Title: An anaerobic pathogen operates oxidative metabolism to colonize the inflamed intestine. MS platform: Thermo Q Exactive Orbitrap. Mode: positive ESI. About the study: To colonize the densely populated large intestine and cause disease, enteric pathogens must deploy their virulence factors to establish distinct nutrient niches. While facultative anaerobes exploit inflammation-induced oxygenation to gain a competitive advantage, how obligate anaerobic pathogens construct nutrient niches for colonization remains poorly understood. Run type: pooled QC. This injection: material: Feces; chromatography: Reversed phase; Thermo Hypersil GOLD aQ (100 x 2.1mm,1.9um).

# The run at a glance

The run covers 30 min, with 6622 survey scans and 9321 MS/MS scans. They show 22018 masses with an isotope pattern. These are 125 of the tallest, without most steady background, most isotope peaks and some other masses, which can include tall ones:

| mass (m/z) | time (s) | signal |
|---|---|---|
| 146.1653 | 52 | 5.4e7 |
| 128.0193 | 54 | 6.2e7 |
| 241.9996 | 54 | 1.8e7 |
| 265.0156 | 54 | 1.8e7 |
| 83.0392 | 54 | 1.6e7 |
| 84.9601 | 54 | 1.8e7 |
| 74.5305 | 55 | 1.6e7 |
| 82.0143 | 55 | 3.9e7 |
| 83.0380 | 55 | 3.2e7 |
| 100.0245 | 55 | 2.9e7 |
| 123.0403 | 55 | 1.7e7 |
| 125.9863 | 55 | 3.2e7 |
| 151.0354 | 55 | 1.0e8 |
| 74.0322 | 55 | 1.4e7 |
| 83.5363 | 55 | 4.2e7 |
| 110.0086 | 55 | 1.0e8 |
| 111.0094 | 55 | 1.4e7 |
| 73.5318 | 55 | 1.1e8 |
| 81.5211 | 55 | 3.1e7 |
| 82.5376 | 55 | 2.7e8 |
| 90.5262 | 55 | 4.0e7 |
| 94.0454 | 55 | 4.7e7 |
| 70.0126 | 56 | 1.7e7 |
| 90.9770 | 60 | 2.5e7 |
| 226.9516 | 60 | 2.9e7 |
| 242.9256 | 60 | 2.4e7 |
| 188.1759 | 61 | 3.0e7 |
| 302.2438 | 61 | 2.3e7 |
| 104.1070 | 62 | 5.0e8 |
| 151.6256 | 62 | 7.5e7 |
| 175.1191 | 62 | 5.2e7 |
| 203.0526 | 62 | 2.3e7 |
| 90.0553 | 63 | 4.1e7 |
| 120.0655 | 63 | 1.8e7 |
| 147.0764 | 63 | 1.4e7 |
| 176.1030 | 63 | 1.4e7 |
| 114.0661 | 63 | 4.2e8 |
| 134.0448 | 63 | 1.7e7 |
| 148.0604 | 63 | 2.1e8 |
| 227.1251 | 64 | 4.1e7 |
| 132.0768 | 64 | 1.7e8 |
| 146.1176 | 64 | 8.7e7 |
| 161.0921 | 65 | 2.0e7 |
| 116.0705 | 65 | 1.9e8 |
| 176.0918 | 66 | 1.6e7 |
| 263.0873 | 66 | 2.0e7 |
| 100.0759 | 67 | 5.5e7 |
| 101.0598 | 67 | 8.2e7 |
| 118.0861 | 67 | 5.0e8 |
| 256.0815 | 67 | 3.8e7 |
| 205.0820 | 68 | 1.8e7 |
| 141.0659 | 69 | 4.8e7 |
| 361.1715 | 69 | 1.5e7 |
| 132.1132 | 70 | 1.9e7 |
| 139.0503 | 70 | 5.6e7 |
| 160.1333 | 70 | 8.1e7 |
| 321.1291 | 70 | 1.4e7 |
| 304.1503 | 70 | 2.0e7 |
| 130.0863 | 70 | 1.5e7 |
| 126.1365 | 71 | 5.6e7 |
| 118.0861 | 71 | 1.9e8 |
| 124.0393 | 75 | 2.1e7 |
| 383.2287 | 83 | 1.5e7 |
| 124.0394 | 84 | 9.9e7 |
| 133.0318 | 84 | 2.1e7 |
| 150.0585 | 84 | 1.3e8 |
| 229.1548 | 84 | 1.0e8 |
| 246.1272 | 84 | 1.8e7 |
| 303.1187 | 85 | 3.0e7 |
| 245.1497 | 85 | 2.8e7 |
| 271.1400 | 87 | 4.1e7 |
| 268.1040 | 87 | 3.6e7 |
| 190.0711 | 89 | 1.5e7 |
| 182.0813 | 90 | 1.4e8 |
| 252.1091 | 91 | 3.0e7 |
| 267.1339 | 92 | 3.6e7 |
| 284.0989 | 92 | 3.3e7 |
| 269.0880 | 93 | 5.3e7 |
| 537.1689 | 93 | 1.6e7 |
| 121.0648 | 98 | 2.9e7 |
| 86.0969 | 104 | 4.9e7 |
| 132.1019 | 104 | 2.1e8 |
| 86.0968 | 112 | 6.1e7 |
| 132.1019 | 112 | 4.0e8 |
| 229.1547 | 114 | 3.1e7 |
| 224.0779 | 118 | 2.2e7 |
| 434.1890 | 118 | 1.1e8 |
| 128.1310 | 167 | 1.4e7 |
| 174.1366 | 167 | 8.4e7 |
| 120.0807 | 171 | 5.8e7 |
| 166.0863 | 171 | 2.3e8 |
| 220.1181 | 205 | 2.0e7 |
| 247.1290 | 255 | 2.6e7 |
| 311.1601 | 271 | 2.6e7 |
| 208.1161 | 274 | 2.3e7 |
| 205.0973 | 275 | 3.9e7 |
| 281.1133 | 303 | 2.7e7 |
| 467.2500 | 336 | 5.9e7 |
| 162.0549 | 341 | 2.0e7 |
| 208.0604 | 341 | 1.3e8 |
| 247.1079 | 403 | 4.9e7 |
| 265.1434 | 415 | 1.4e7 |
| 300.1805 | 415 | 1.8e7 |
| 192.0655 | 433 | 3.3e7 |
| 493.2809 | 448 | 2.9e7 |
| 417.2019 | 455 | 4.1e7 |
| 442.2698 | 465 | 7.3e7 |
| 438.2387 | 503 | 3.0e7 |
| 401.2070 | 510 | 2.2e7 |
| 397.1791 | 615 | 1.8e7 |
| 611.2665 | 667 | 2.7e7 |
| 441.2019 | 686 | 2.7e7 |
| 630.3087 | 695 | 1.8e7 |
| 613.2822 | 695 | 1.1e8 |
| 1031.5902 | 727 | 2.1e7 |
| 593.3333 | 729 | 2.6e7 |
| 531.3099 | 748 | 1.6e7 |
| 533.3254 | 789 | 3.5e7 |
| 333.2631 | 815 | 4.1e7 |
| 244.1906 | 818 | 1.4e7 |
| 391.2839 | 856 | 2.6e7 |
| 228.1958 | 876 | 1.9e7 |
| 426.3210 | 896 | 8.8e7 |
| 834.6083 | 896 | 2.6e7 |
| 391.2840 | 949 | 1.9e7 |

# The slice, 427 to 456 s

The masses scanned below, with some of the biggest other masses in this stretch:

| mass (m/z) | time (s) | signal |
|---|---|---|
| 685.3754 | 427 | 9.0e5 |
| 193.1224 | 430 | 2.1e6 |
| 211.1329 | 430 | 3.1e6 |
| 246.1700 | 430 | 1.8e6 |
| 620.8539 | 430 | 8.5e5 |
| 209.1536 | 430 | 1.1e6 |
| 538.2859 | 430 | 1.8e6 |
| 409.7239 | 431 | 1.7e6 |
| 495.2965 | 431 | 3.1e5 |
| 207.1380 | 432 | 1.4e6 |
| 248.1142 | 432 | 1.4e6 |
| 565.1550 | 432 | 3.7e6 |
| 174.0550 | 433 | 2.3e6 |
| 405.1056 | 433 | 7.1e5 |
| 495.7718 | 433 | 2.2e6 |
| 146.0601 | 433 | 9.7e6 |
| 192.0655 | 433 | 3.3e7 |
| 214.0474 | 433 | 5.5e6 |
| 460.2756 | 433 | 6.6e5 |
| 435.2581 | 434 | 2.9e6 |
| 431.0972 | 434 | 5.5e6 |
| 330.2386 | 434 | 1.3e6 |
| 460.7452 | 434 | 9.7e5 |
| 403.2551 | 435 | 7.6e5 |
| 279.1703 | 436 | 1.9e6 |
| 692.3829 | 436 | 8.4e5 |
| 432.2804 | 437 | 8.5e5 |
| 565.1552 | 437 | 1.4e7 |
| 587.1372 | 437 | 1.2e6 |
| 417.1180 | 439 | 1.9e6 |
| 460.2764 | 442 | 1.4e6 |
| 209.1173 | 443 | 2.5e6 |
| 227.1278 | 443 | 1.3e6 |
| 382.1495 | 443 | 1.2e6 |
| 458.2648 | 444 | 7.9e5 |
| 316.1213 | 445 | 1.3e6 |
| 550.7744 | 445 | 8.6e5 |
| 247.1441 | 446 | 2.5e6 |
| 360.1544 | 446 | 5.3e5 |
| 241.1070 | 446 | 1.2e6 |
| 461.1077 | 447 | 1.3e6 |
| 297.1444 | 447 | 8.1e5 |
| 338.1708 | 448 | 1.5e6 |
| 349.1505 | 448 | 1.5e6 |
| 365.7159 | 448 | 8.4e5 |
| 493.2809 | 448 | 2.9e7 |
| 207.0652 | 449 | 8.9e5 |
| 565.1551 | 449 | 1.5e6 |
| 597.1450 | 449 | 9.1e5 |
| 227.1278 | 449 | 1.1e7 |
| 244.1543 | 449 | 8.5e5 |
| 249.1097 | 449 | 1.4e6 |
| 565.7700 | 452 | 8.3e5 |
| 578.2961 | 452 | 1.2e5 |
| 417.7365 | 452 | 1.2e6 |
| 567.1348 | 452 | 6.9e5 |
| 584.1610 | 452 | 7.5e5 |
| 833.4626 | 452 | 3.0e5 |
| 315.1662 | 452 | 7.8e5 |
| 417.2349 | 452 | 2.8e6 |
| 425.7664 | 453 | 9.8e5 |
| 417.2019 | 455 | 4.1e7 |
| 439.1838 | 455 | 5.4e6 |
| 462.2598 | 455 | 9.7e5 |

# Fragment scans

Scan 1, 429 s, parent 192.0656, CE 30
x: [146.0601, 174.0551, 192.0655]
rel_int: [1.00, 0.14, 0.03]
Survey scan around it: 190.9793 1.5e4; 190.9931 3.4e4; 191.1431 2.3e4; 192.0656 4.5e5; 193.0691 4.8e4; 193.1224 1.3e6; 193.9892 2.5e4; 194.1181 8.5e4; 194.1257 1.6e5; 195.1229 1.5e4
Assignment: Likely (2-oxo-2,3-dihydro-1H-indol-3-yl)acetic acid, O=C(O)CC1C(O)=Nc2ccccc21 (C10H9NO3, [M+H]+).
Fragment ions: 192.0655: C10H10NO3+ precursor; 174.0551: C10H8NO2+; 146.0601: C9H8NO+
Candidates for C10H9NO3 [M+H]+, with the chance of each: (2-oxo-2,3-dihydro-1H-indol-3-yl)acetic acid, O=C(O)CC1C(O)=Nc2ccccc21: 78%; 4-hydroxy-1,2-dihydroquinoline-2-carboxylic acid, O=C(O)C1C=C(O)c2ccccc2N1: 3%; something else: 19%

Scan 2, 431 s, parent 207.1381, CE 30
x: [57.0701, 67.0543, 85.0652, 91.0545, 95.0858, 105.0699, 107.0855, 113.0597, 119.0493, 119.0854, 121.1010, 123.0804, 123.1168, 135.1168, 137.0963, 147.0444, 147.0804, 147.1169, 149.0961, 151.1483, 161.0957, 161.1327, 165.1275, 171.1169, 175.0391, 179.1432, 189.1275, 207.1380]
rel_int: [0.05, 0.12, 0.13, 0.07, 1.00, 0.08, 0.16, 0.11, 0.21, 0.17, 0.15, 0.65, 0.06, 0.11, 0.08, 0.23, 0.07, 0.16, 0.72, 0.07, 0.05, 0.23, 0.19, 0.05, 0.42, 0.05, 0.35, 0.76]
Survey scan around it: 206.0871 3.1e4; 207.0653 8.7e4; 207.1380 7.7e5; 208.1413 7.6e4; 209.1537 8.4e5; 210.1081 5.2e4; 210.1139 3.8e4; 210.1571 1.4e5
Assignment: The ion is C13H19O2+.
Fragment ions: 207.1380: C13H19O2+ precursor; 189.1275: C13H17O+; 179.1432: C12H19O+; 171.1169: C13H15+; 165.1275: C11H17O+; 161.1327: C12H17+; 161.0957: C11H13O+; 151.1483: C11H19+; 149.0961: C10H13O+; 147.1169: C11H15+; 147.0804: C10H11O+; 137.0963: C9H13O+; 135.1168: C10H15+; 123.1168: C9H15+; 123.0804: C8H11O+; 121.1010: C9H13+; 119.0854: C9H11+; 119.0493: C8H7O+; 113.0597: C6H9O2+; 107.0855: C8H11+; 105.0699: C8H9+; 95.0858: C7H11+; 91.0545: C7H7+; 85.0652: C5H9O+; 67.0543: C5H7+; 57.0701: C4H9+

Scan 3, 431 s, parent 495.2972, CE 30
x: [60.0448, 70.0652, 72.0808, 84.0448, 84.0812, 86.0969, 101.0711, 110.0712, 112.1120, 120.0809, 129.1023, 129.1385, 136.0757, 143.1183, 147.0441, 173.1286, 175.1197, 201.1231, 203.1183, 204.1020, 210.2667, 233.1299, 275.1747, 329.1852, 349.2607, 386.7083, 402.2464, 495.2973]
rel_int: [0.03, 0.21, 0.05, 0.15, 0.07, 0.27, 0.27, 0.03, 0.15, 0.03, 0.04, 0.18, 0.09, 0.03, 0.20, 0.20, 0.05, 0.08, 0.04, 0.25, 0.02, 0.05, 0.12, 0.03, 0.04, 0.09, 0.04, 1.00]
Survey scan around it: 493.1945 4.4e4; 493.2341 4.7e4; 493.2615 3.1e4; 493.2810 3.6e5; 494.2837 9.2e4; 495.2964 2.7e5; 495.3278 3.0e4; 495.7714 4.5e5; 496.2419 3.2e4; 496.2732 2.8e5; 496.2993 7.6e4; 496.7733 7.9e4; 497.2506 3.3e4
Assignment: Ion formula probably C28H39N4O4+. The call may need more than this one scan. The spectrum may be mixed.
Fragment ions: 495.2973: C28H39N4O4+ precursor; 349.2607: C19H33N4O2+; 329.1852: C19H25N2O3+; 275.1747: C16H23N2O2+; 204.1020: C12H14NO2+; 203.1183: C12H15N2O+; 201.1231: C9H17N2O3+; 175.1197: C6H15N4O2+; 173.1286: C8H17N2O2+; 147.0441: C9H7O2+; 143.1183: C7H15N2O+; 136.0757: C8H10NO+; 129.1385: C7H17N2+; 129.1023: C6H13N2O+; 120.0809: C8H10N+; 112.1120: C7H14N+; 110.0712: C5H8N3+; 101.0711: C4H9N2O+; 86.0969: C5H12N+; 84.0812: C5H10N+; 84.0448: C4H6NO+; 72.0808: C4H10N+; 70.0652: C4H8N+; 60.0448: C2H6NO+
Candidates for C28H38N4O4 [M+H]+, with the chance of each: O=C1CC(c2ccc(O)cc2)NCCCNCCCCN(C(=O)C=Cc2ccc(O)cc2)CCCN1: 16%; something else: 84%

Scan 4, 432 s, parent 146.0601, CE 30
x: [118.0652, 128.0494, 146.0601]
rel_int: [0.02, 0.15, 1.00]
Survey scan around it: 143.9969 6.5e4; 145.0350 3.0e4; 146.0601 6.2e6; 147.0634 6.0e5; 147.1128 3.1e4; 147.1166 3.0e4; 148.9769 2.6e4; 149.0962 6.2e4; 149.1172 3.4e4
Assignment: Comes out with scan 1, whose fragments include this mass, so it may be a piece broken off in the ion source. Going by this scan only: The ion is C9H8NO+. May be an in-source fragment.
Fragment ions: 146.0601: C9H8NO+ precursor; 128.0494: C9H6N+; 118.0652: C8H8N+

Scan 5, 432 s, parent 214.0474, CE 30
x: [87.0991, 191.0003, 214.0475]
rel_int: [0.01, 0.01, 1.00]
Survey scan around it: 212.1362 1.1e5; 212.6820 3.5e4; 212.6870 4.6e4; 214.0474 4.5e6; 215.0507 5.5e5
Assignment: Elutes with scan 1, and the two masses fit one molecule, C10H9NO3, as [M+H]+ there and [M+Na]+ here. That would make the ion C10H9NNaO3+.

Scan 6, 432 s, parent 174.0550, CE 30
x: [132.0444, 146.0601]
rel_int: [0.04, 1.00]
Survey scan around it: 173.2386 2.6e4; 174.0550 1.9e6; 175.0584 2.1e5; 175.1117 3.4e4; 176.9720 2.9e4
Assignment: Elutes with scan 1, and the two masses fit one molecule, C10H9NO3, as [M+H]+ there and [M+H-H2O]+ here. The ion is then C10H8NO2+.
Fragment ions: 146.0601: C9H8NO+

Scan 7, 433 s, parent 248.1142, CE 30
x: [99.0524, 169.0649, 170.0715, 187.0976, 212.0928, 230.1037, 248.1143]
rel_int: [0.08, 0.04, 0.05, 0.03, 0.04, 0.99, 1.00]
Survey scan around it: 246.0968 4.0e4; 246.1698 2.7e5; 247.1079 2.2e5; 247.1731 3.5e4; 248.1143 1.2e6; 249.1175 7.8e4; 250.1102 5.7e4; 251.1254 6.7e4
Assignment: Ion formula probably C11H14N5O2+.
Fragment ions: 248.1143: C11H14N5O2+ precursor; 230.1037: C11H12N5O+; 212.0928: C11H10N5+; 170.0715: C10H8N3+

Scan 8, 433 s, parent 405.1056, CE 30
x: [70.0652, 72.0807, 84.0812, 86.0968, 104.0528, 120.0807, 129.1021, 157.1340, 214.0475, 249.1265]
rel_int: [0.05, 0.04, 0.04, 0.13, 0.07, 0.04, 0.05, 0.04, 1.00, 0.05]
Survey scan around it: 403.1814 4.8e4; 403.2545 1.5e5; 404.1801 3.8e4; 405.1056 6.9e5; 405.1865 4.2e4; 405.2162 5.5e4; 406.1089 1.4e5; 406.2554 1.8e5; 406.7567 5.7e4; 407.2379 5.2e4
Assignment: Appears at about the same time as scan 1, and the two masses fit one molecule, C10H9NO3, as [M+H]+ there and [2M+Na]+ here. That would make the ion C20H18N2NaO6+.
Fragment ions: 214.0475: C10H9NNaO3+; 72.0807: C4H10N+; 70.0652: C4H8N+

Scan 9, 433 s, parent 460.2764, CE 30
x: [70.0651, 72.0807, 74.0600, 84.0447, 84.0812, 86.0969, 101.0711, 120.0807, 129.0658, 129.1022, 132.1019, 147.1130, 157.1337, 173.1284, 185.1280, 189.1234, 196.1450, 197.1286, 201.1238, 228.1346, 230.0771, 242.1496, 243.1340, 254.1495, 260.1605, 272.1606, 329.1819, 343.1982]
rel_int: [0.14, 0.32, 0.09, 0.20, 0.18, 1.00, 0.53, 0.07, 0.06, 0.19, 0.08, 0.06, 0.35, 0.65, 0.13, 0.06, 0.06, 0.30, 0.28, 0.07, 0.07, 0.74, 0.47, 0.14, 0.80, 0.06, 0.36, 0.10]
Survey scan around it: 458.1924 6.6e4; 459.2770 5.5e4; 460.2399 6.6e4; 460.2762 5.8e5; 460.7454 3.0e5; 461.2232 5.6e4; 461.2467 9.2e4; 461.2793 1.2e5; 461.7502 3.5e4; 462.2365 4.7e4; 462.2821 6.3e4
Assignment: C20H38N5O7+; most likely C20H37N5O7 as [M+H]+. No structure assigned.
Fragment ions: 343.1982: C15H27N4O5+; 329.1819: C14H25N4O5+; 272.1606: C12H22N3O4+; 260.1605: C11H22N3O4+; 254.1495: C12H20N3O3+; 243.1340: C11H19N2O4+; 242.1496: C11H20N3O3+; 230.0771: C8H12N3O5+; 228.1346: C10H18N3O3+; 201.1238: C9H17N2O3+; 197.1286: C10H17N2O2+; 196.1450: C10H18N3O+; 189.1234: C8H17N2O3+; 185.1280: C9H17N2O2+; 173.1284: C8H17N2O2+; 157.1337: C8H17N2O+; 147.1130: C6H15N2O2+; 132.1019: C6H14NO2+; 129.1022: C6H13N2O+; 129.0658: C5H9N2O2+; 120.0807: C8H10N+; 101.0711: C4H9N2O+; 86.0969: C5H12N+; 84.0812: C5H10N+; 84.0447: C4H6NO+; 74.0600: C3H8NO+; 72.0807: C4H10N+; 70.0651: C4H8N+

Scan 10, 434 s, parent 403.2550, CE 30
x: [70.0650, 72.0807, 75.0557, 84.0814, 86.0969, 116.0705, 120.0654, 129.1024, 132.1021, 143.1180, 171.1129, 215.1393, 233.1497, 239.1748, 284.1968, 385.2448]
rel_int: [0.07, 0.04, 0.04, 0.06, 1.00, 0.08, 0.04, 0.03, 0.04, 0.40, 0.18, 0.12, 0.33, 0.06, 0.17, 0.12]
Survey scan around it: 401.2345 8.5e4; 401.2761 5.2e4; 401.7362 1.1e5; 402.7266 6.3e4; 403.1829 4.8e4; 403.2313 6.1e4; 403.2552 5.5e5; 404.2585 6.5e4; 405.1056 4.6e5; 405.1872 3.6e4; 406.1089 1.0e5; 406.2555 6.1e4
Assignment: C18H35N4O6+; most likely C18H34N4O6 as [M+H]+. No structure assigned.
Fragment ions: 385.2448: C18H33N4O5+; 284.1968: C14H26N3O3+; 239.1748: C13H23N2O2+; 233.1497: C10H21N2O4+; 215.1393: C10H19N2O3+; 171.1129: C8H15N2O2+; 143.1180: C7H15N2O+; 132.1021: C6H14NO2+; 116.0705: C5H10NO2+; 86.0969: C5H12N+; 84.0814: C5H10N+; 75.0557: C2H7N2O+; 72.0807: C4H10N+; 70.0650: C4H8N+

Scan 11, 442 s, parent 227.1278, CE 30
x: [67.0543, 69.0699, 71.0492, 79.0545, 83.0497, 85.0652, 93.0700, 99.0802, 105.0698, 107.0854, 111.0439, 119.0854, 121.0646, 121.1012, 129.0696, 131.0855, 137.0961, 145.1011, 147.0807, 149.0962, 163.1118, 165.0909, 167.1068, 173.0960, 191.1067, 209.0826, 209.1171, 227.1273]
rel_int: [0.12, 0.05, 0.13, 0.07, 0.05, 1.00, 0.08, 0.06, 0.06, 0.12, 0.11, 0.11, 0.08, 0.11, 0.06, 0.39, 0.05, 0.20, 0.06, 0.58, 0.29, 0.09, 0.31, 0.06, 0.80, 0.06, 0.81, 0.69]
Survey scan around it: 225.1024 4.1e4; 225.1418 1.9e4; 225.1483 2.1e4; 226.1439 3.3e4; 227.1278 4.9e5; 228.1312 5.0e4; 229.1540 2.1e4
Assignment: Tentative: 12-hydroxyjasmonic acid (C12H18O4, [M+H]+), O=C(O)CC1CCC(=O)C1CC=CCCO, or a close isomer.
Fragment ions: 227.1273: C12H19O4+ precursor; 209.1171: C12H17O3+; 191.1067: C12H15O2+; 173.0960: C12H13O+; 167.1068: C10H15O2+; 165.0909: C10H13O2+; 163.1118: C11H15O+; 149.0962: C10H13O+; 147.0807: C10H11O+; 145.1011: C11H13+; 137.0961: C9H13O+; 131.0855: C10H11+; 119.0854: C9H11+; 111.0439: C6H7O2+; 105.0698: C8H9+; 93.0700: C7H9+; 85.0652: C5H9O+; 79.0545: C6H7+; 71.0492: C4H7O+; 67.0543: C5H7+

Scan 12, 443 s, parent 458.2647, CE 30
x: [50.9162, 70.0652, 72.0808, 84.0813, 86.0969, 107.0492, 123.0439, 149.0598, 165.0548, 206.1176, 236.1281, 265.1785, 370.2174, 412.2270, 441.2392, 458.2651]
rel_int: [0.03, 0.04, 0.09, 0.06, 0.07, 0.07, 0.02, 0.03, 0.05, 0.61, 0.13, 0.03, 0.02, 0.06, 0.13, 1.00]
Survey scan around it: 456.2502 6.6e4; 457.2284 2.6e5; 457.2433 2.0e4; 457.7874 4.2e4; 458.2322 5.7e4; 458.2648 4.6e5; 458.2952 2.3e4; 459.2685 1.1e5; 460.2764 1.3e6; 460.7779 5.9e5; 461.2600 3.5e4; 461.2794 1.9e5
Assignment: The ion is C25H36N3O5+.
Fragment ions: 458.2651: C25H36N3O5+ precursor; 441.2392: C25H33N2O5+; 236.1281: C13H18NO3+; 206.1176: C12H16NO2+; 165.0548: C9H9O3+; 149.0598: C9H9O2+; 107.0492: C7H7O+; 86.0969: C5H12N+; 84.0813: C5H10N+; 72.0808: C4H10N+; 70.0652: C4H8N+

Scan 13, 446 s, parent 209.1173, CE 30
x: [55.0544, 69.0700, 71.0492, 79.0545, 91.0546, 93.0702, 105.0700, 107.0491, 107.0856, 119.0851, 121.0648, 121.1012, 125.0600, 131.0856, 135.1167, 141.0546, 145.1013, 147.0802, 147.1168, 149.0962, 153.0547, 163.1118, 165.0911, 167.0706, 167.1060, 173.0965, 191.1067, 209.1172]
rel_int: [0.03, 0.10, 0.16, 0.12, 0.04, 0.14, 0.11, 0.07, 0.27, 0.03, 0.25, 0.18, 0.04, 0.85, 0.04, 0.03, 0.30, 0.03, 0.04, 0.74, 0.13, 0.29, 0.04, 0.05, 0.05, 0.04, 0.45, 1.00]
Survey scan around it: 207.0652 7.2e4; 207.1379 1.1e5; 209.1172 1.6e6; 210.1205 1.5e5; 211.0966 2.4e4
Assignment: Appears at about the same time as scan 11, and the two masses fit one molecule, C12H18O4, as [M+H]+ there and [M+H-H2O]+ here. The ion is then C12H17O3+.
Fragment ions: 209.1172: C12H17O3+ precursor; 191.1067: C12H15O2+; 173.0965: C12H13O+; 167.1060: C10H15O2+; 167.0706: C9H11O3+; 165.0911: C10H13O2+; 163.1118: C11H15O+; 153.0547: C8H9O3+; 149.0962: C10H13O+; 147.1168: C11H15+; 145.1013: C11H13+; 135.1167: C10H15+; 131.0856: C10H11+; 125.0600: C7H9O2+; 121.1012: C9H13+; 121.0648: C8H9O+; 107.0856: C8H11+; 107.0491: C7H7O+; 105.0700: C8H9+; 93.0702: C7H9+; 91.0546: C7H7+; 79.0545: C6H7+; 71.0492: C4H7O+; 69.0700: C5H9+

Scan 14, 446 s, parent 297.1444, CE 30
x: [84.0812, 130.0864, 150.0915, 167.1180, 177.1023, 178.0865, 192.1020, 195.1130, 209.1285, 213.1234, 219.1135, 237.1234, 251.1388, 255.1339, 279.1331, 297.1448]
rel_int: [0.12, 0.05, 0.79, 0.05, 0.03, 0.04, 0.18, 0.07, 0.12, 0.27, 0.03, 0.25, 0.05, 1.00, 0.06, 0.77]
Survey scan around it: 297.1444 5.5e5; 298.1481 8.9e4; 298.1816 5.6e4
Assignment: Ion formula probably C14H21N2O5+.
Fragment ions: 297.1448: C14H21N2O5+ precursor; 255.1339: C12H19N2O4+; 251.1388: C13H19N2O3+; 237.1234: C12H17N2O3+; 213.1234: C10H17N2O3+; 209.1285: C11H17N2O2+; 195.1130: C10H15N2O2+; 192.1020: C11H14NO2+; 178.0865: C10H12NO2+; 167.1180: C9H15N2O+; 150.0915: C9H12NO+; 130.0864: C6H12NO2+; 84.0812: C5H10N+

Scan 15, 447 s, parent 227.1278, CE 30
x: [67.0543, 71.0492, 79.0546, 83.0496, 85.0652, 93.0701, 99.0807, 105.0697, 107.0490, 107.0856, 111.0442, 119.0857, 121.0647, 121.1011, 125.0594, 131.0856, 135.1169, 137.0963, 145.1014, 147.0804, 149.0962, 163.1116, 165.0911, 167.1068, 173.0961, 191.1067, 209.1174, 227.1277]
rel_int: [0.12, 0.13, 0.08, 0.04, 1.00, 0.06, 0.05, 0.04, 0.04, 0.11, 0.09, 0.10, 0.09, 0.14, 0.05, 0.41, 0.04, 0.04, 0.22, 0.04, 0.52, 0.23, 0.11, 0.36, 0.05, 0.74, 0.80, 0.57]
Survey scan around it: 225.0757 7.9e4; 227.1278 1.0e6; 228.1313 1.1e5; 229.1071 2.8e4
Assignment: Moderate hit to 12-hydroxyjasmonic acid, C(C(=O)O)C1CCC(=O)C1CC=CCCO; C12H18O4 as [M+H]+. The formula is firmer than the structure.
Fragment ions: 227.1277: C12H19O4+ precursor; 209.1174: C12H17O3+; 191.1067: C12H15O2+; 173.0961: C12H13O+; 167.1068: C10H15O2+; 165.0911: C10H13O2+; 163.1116: C11H15O+; 149.0962: C10H13O+; 147.0804: C10H11O+; 145.1014: C11H13+; 137.0963: C9H13O+; 131.0856: C10H11+; 125.0594: C7H9O2+; 119.0857: C9H11+; 111.0442: C6H7O2+; 105.0697: C8H9+; 93.0701: C7H9+; 85.0652: C5H9O+; 79.0546: C6H7+; 71.0492: C4H7O+; 67.0543: C5H7+

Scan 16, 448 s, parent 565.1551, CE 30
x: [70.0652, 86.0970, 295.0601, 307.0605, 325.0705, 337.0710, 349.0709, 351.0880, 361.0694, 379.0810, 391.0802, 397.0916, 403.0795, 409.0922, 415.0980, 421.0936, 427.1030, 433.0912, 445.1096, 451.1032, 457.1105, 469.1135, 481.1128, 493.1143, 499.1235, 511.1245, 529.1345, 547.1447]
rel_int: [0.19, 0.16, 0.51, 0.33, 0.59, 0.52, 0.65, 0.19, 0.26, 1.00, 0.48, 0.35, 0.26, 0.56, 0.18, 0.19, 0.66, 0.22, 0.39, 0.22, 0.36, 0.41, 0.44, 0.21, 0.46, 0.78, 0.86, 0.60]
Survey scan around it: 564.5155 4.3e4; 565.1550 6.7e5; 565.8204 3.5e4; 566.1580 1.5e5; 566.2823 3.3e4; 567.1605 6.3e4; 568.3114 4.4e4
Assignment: Level 2: Isoschaftoside | C26H28O14 | [M+H]+ | O=c1cc(-c2ccc(O)cc2)oc2c(C3OC(CO)C(O)C(O)C3O)c(O)c(C3OCC(O)C(O)C3O)c(O)c12 The isomer Schaftoside (O=c1cc(-c2ccc(O)cc2)oc2c(C3OCC(O)C(O)C3O)c(O)c(C3OC(CO)C(O)C(O)C3O)c(O)c12) fits about as well.
Fragment ions: 547.1447: C26H27O13+; 529.1345: C26H25O12+; 511.1245: C26H23O11+; 499.1235: C25H23O11+; 493.1143: C26H21O10+; 481.1128: C25H21O10+; 469.1135: C24H21O10+; 451.1032: C24H19O9+; 433.0912: C24H17O8+; 427.1030: C22H19O9+; 397.0916: C21H17O8+; 337.0710: C19H13O6+; 325.0705: C18H13O6+; 307.0605: C18H11O5+; 295.0601: C17H11O5+

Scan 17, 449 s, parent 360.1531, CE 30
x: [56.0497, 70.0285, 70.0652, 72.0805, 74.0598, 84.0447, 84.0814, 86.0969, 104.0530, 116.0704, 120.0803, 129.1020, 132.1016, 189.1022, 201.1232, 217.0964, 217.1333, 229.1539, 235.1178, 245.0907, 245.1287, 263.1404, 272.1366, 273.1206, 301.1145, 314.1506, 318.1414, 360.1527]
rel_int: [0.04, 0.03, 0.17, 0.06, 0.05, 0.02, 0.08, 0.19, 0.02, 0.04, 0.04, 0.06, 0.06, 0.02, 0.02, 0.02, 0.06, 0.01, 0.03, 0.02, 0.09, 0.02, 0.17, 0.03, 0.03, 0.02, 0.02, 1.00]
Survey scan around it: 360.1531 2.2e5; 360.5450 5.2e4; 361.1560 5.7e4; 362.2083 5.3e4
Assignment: The ion is C16H23N3NaO5+. This ion alone may not settle the call.
Fragment ions: 360.1527: C16H23N3NaO5+ precursor; 273.1206: C13H18N2NaO3+; 272.1366: C13H19N3NaO2+; 245.1287: C14H17N2O2+; 245.0907: C11H14N2NaO3+; 229.1539: C11H21N2O3+; 217.1333: C13H17N2O+; 217.0964: C12H13N2O2+; 201.1232: C9H17N2O3+; 189.1022: C11H13N2O+; 132.1016: C6H14NO2+; 129.1020: C6H13N2O+; 120.0803: C8H10N+; 116.0704: C5H10NO2+; 86.0969: C5H12N+; 84.0814: C5H10N+; 84.0447: C4H6NO+; 74.0598: C3H8NO+; 72.0805: C4H10N+; 70.0652: C4H8N+; 70.0285: C3H4NO+; 56.0497: C3H6N+

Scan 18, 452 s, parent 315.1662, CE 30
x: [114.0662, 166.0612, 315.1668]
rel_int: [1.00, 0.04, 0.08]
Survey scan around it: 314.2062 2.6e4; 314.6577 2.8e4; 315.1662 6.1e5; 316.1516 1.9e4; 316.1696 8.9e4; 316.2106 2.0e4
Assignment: C13H23N4O5+; most likely C13H22N4O5 as [M+H]+. No structure assigned.
Fragment ions: 315.1668: C13H23N4O5+ precursor; 114.0662: C4H8N3O+

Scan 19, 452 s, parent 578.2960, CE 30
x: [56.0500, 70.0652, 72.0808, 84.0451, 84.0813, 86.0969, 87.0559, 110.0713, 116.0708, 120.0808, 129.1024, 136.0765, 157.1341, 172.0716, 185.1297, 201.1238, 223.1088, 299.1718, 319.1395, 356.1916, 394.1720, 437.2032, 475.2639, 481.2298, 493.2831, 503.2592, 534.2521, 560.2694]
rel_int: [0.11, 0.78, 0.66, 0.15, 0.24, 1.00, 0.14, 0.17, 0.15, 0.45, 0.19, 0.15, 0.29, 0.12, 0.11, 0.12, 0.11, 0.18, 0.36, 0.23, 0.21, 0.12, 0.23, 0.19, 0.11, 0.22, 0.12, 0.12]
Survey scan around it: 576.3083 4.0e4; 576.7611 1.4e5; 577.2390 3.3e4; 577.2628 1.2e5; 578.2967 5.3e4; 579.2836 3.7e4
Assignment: C26H40N7O8+; most likely C26H39N7O8 as [M+H]+. No structure assigned.
Fragment ions: 481.2298: C22H33N4O8+; 475.2639: C20H37N5O8+•; 437.2032: C20H29N4O7+; 394.1720: C17H24N5O6+; 299.1718: C13H23N4O4+; 223.1088: C11H15N2O3+; 201.1238: C9H17N2O3+; 172.0716: C6H10N3O3+; 157.1341: C8H17N2O+; 136.0765: C8H10NO+; 129.1024: C6H13N2O+; 120.0808: C8H10N+; 116.0708: C5H10NO2+; 110.0713: C5H8N3+; 87.0559: C3H7N2O+; 86.0969: C5H12N+; 84.0813: C5H10N+; 84.0451: C4H6NO+; 72.0808: C4H10N+; 70.0652: C4H8N+; 56.0500: C3H6N+

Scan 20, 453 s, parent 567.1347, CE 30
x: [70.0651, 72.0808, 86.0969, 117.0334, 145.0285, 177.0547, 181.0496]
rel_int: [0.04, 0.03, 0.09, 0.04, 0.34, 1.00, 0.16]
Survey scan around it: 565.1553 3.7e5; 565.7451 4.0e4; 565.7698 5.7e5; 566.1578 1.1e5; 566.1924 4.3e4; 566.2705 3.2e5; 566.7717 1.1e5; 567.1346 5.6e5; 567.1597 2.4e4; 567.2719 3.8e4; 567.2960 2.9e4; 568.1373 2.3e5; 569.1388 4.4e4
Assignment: Ion formula probably C25H27O15+.
Fragment ions: 181.0496: C9H9O4+; 177.0547: C10H9O3+; 145.0285: C9H5O2+
Candidates for C25H26O15 [M+H]+, with the chance of each: COc1cc(C=CC(=O)OC(C(=O)O)C(O)C(O)C(OC(=O)c2cc(OC)c(O)c(OC)c2)C(=O)O)ccc1O (in silico): 13%; something else: 87%

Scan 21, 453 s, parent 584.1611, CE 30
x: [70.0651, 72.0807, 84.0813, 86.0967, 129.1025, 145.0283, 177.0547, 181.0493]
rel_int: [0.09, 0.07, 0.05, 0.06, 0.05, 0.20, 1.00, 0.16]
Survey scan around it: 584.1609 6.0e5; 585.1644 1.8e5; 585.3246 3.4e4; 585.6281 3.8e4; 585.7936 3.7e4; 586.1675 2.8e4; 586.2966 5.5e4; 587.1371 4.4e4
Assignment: Ion formula probably C25H30NO15+.
Fragment ions: 181.0493: C9H9O4+; 177.0547: C10H9O3+; 145.0283: C9H5O2+
Candidates for C25H26O15 [M+NH4]+, with the chance of each: COc1cc(C=CC(=O)OC(C(=O)O)C(O)C(O)C(OC(=O)c2cc(OC)c(O)c(OC)c2)C(=O)O)ccc1O (in silico): 9%; COc1cc(C=CC(=O)OC(C(O)C(=O)O)C(O)C(OC(=O)c2cc(OC)c(O)c(OC)c2)C(=O)O)ccc1O (in silico): 4%; something else: 87%

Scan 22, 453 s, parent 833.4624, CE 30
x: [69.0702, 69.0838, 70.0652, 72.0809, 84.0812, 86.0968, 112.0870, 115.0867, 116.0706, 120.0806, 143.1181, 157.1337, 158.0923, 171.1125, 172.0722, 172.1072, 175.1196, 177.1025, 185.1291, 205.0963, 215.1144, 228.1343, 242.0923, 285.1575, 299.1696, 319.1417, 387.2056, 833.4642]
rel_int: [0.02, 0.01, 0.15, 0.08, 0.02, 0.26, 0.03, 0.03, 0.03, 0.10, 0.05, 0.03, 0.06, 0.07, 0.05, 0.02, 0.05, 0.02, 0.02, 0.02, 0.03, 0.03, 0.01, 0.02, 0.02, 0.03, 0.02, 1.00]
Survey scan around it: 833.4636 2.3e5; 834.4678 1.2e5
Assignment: By mass alone: 172.0722 C6H10N3O3+, 171.1125 C8H15N2O2+, 158.0923 C6H12N3O2+, 157.1337 C8H17N2O+, 143.1181 C7H15N2O+, 120.0806 C8H10N+, 116.0706 C5H10NO2+, 115.0867 C5H11N2O+, 112.0870 C5H10N3+, 86.0968 C5H12N+, 84.0812 C5H10N+, 72.0809 C4H10N+, 70.0652 C4H8N+, 69.0702 C5H9+. Possible markers: 120.0806 (phenylalanine immonium), 86.0968 (leucine or isoleucine immonium), 70.0652 (proline immonium).

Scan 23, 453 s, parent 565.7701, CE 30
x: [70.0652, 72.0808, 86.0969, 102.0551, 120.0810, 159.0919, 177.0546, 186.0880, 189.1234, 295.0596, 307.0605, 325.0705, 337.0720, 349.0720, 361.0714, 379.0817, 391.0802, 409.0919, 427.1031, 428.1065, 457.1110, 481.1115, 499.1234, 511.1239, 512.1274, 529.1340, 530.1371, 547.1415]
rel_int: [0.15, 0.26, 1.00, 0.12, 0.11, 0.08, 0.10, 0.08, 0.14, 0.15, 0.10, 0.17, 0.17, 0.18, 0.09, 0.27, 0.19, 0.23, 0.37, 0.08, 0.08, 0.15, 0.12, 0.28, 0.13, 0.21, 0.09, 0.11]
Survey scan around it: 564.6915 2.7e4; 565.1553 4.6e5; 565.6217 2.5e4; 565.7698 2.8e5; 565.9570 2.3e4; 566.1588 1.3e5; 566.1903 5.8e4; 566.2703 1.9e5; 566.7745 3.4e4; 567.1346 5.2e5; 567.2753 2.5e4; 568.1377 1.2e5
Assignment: By mass alone: 159.0919 C10H11N2+, 120.0810 C8H10N+, 102.0551 C4H8NO2+, 86.0969 C5H12N+, 72.0808 C4H10N+, 70.0652 C4H8N+. Possible markers: 86.0969 (leucine or isoleucine immonium), 70.0652 (proline immonium). The spectrum may be mixed.

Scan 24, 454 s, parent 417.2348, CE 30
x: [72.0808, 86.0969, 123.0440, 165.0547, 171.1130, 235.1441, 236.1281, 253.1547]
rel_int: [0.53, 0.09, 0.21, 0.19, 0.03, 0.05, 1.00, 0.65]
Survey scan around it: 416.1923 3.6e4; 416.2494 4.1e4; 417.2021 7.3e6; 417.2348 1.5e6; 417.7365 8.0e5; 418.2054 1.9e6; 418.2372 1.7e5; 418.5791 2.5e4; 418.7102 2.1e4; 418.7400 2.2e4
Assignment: Tentative formulas, best first: C18H33N4O7+, score 0.46. By mass alone: 123.0440 C7H7O2+, 86.0969 C5H12N+, 72.0808 C4H10N+. The spectrum may be mixed.

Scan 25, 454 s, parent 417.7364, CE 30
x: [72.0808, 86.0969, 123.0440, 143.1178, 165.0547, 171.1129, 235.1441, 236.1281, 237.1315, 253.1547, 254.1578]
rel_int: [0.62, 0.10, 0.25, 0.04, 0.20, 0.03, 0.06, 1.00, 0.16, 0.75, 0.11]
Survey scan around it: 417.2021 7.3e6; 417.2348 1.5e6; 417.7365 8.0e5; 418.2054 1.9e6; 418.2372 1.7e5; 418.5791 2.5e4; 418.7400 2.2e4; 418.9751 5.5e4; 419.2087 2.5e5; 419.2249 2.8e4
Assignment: By mass alone: 123.0440 C7H7O2+, 86.0969 C5H12N+, 72.0808 C4H10N+. The spectrum may be mixed.

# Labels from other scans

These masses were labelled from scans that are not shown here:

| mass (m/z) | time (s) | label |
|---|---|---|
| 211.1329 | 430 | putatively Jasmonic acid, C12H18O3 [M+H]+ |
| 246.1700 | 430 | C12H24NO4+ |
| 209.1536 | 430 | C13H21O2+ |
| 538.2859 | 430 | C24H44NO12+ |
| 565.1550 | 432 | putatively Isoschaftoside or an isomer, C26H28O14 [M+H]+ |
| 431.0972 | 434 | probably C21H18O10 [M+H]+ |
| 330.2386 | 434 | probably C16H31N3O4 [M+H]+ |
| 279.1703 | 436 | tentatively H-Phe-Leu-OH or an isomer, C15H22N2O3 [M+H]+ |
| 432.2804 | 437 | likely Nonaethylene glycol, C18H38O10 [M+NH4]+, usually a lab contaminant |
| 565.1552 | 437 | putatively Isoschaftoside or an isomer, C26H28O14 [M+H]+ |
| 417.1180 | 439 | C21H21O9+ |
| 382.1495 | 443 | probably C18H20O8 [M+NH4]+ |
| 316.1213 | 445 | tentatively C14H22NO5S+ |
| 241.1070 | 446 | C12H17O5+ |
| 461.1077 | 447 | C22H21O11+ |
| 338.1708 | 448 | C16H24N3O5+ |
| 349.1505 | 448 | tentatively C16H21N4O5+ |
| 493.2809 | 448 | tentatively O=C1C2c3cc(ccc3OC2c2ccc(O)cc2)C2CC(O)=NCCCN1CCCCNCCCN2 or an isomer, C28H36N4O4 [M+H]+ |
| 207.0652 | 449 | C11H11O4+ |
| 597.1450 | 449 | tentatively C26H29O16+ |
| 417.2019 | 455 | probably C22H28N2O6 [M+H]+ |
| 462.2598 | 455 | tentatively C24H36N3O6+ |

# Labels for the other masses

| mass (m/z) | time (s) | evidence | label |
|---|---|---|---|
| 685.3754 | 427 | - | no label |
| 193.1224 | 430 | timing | probably [M+H-H2O]+ of the molecule that gives 211.1329 (putatively Jasmonic acid) |
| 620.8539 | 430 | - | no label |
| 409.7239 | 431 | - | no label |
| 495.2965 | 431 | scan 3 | tentatively C28H39N4O4+ (the spectrum may be mixed) |
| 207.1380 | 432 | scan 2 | C13H19O2+ |
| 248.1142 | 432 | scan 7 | tentatively C11H14N5O2+ |
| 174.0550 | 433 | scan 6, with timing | probably [M+H-H2O]+ of the molecule that gives 192.0655 (likely (2-oxo-2,3-dihydro-1H-indol-3-yl)acetic acid) |
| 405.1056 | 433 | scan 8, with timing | probably [2M+Na]+ of the molecule that gives 192.0655 (likely (2-oxo-2,3-dihydro-1H-indol-3-yl)acetic acid) |
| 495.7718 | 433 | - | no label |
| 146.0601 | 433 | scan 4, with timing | C9H8NO+, probably an in-source fragment of the molecule that gives 192.0655 (likely (2-oxo-2,3-dihydro-1H-indol-3-yl)acetic acid) |
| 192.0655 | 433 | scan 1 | likely (2-oxo-2,3-dihydro-1H-indol-3-yl)acetic acid, C10H9NO3 [M+H]+ |
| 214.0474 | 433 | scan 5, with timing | probably [M+Na]+ of the molecule that gives 192.0655 (likely (2-oxo-2,3-dihydro-1H-indol-3-yl)acetic acid) |
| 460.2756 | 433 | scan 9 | probably C20H37N5O7 [M+H]+ |
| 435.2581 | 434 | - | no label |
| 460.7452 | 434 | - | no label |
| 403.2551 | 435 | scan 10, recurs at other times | probably C18H34N4O6 [M+H]+ (perhaps background, or a peak's tail) |
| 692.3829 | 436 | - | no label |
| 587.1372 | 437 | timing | probably [M+Na]+ of the molecule that gives 565.1552 (putatively Isoschaftoside or an isomer) |
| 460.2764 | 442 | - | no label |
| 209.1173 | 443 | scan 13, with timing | probably [M+H-H2O]+ of the molecule that gives 227.1278 (tentatively 12-hydroxyjasmonic acid or an isomer) |
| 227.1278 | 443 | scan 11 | tentatively 12-hydroxyjasmonic acid or an isomer, C12H18O4 [M+H]+ |
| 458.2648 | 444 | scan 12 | C25H36N3O5+ |
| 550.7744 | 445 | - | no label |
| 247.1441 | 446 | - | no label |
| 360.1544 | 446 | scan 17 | probably C16H23N3NaO5+ |
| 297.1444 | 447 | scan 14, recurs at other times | tentatively C14H21N2O5+ (perhaps background, or a peak's tail) |
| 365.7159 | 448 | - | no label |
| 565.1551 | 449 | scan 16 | putatively Isoschaftoside or an isomer, C26H28O14 [M+H]+ |
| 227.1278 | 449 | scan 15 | tentatively 12-hydroxyjasmonic acid or an isomer, C12H18O4 [M+H]+ |
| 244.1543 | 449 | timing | probably [M+NH4]+ of the molecule that gives 227.1278 (tentatively 12-hydroxyjasmonic acid or an isomer) |
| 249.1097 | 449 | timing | probably [M+Na]+ of the molecule that gives 227.1278 (tentatively 12-hydroxyjasmonic acid or an isomer) |
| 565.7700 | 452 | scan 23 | no label |
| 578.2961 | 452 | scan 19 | probably C26H39N7O8 [M+H]+ |
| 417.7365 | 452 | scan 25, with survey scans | probably an isotope peak of 417.2349 |
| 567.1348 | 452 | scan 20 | tentatively C25H27O15+ |
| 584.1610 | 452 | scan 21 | tentatively C25H30NO15+ |
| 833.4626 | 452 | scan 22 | no label |
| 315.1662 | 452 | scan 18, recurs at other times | probably C13H22N4O5 [M+H]+ (perhaps background, or a peak's tail) |
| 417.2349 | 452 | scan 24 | no label |
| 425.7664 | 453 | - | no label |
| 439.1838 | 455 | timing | probably [M+Na]+ of the molecule that gives 417.2019 (C22H28N2O6) |

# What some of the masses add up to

- At 430 s, 2 masses probably come from one molecule, putatively Jasmonic acid (C12H18O3): 211.1329 [M+H]+ and 193.1224 [M+H-H2O]+.
- At 433 s, 5 masses probably come from one molecule, likely (2-oxo-2,3-dihydro-1H-indol-3-yl)acetic acid (C10H9NO3): 192.0655 [M+H]+, 214.0474 [M+Na]+, 174.0550 [M+H-H2O]+, 405.1056 [2M+Na]+ and 146.0601 fragment.
- At 437 s, 2 masses probably come from one molecule, putatively Isoschaftoside or an isomer (C26H28O14): 565.1552 [M+H]+ and 587.1372 [M+Na]+.
- At 443 s, 2 masses probably come from one molecule, tentatively 12-hydroxyjasmonic acid or an isomer (C12H18O4): 227.1278 [M+H]+ and 209.1173 [M+H-H2O]+.
- At 449 s, 3 masses probably come from one molecule, tentatively 12-hydroxyjasmonic acid or an isomer (C12H18O4): 227.1278 [M+H]+, 249.1097 [M+Na]+ and 244.1543 [M+NH4]+.
- At 455 s, 2 masses probably come from one molecule, C22H28N2O6: 417.2019 [M+H]+ and 439.1838 [M+Na]+.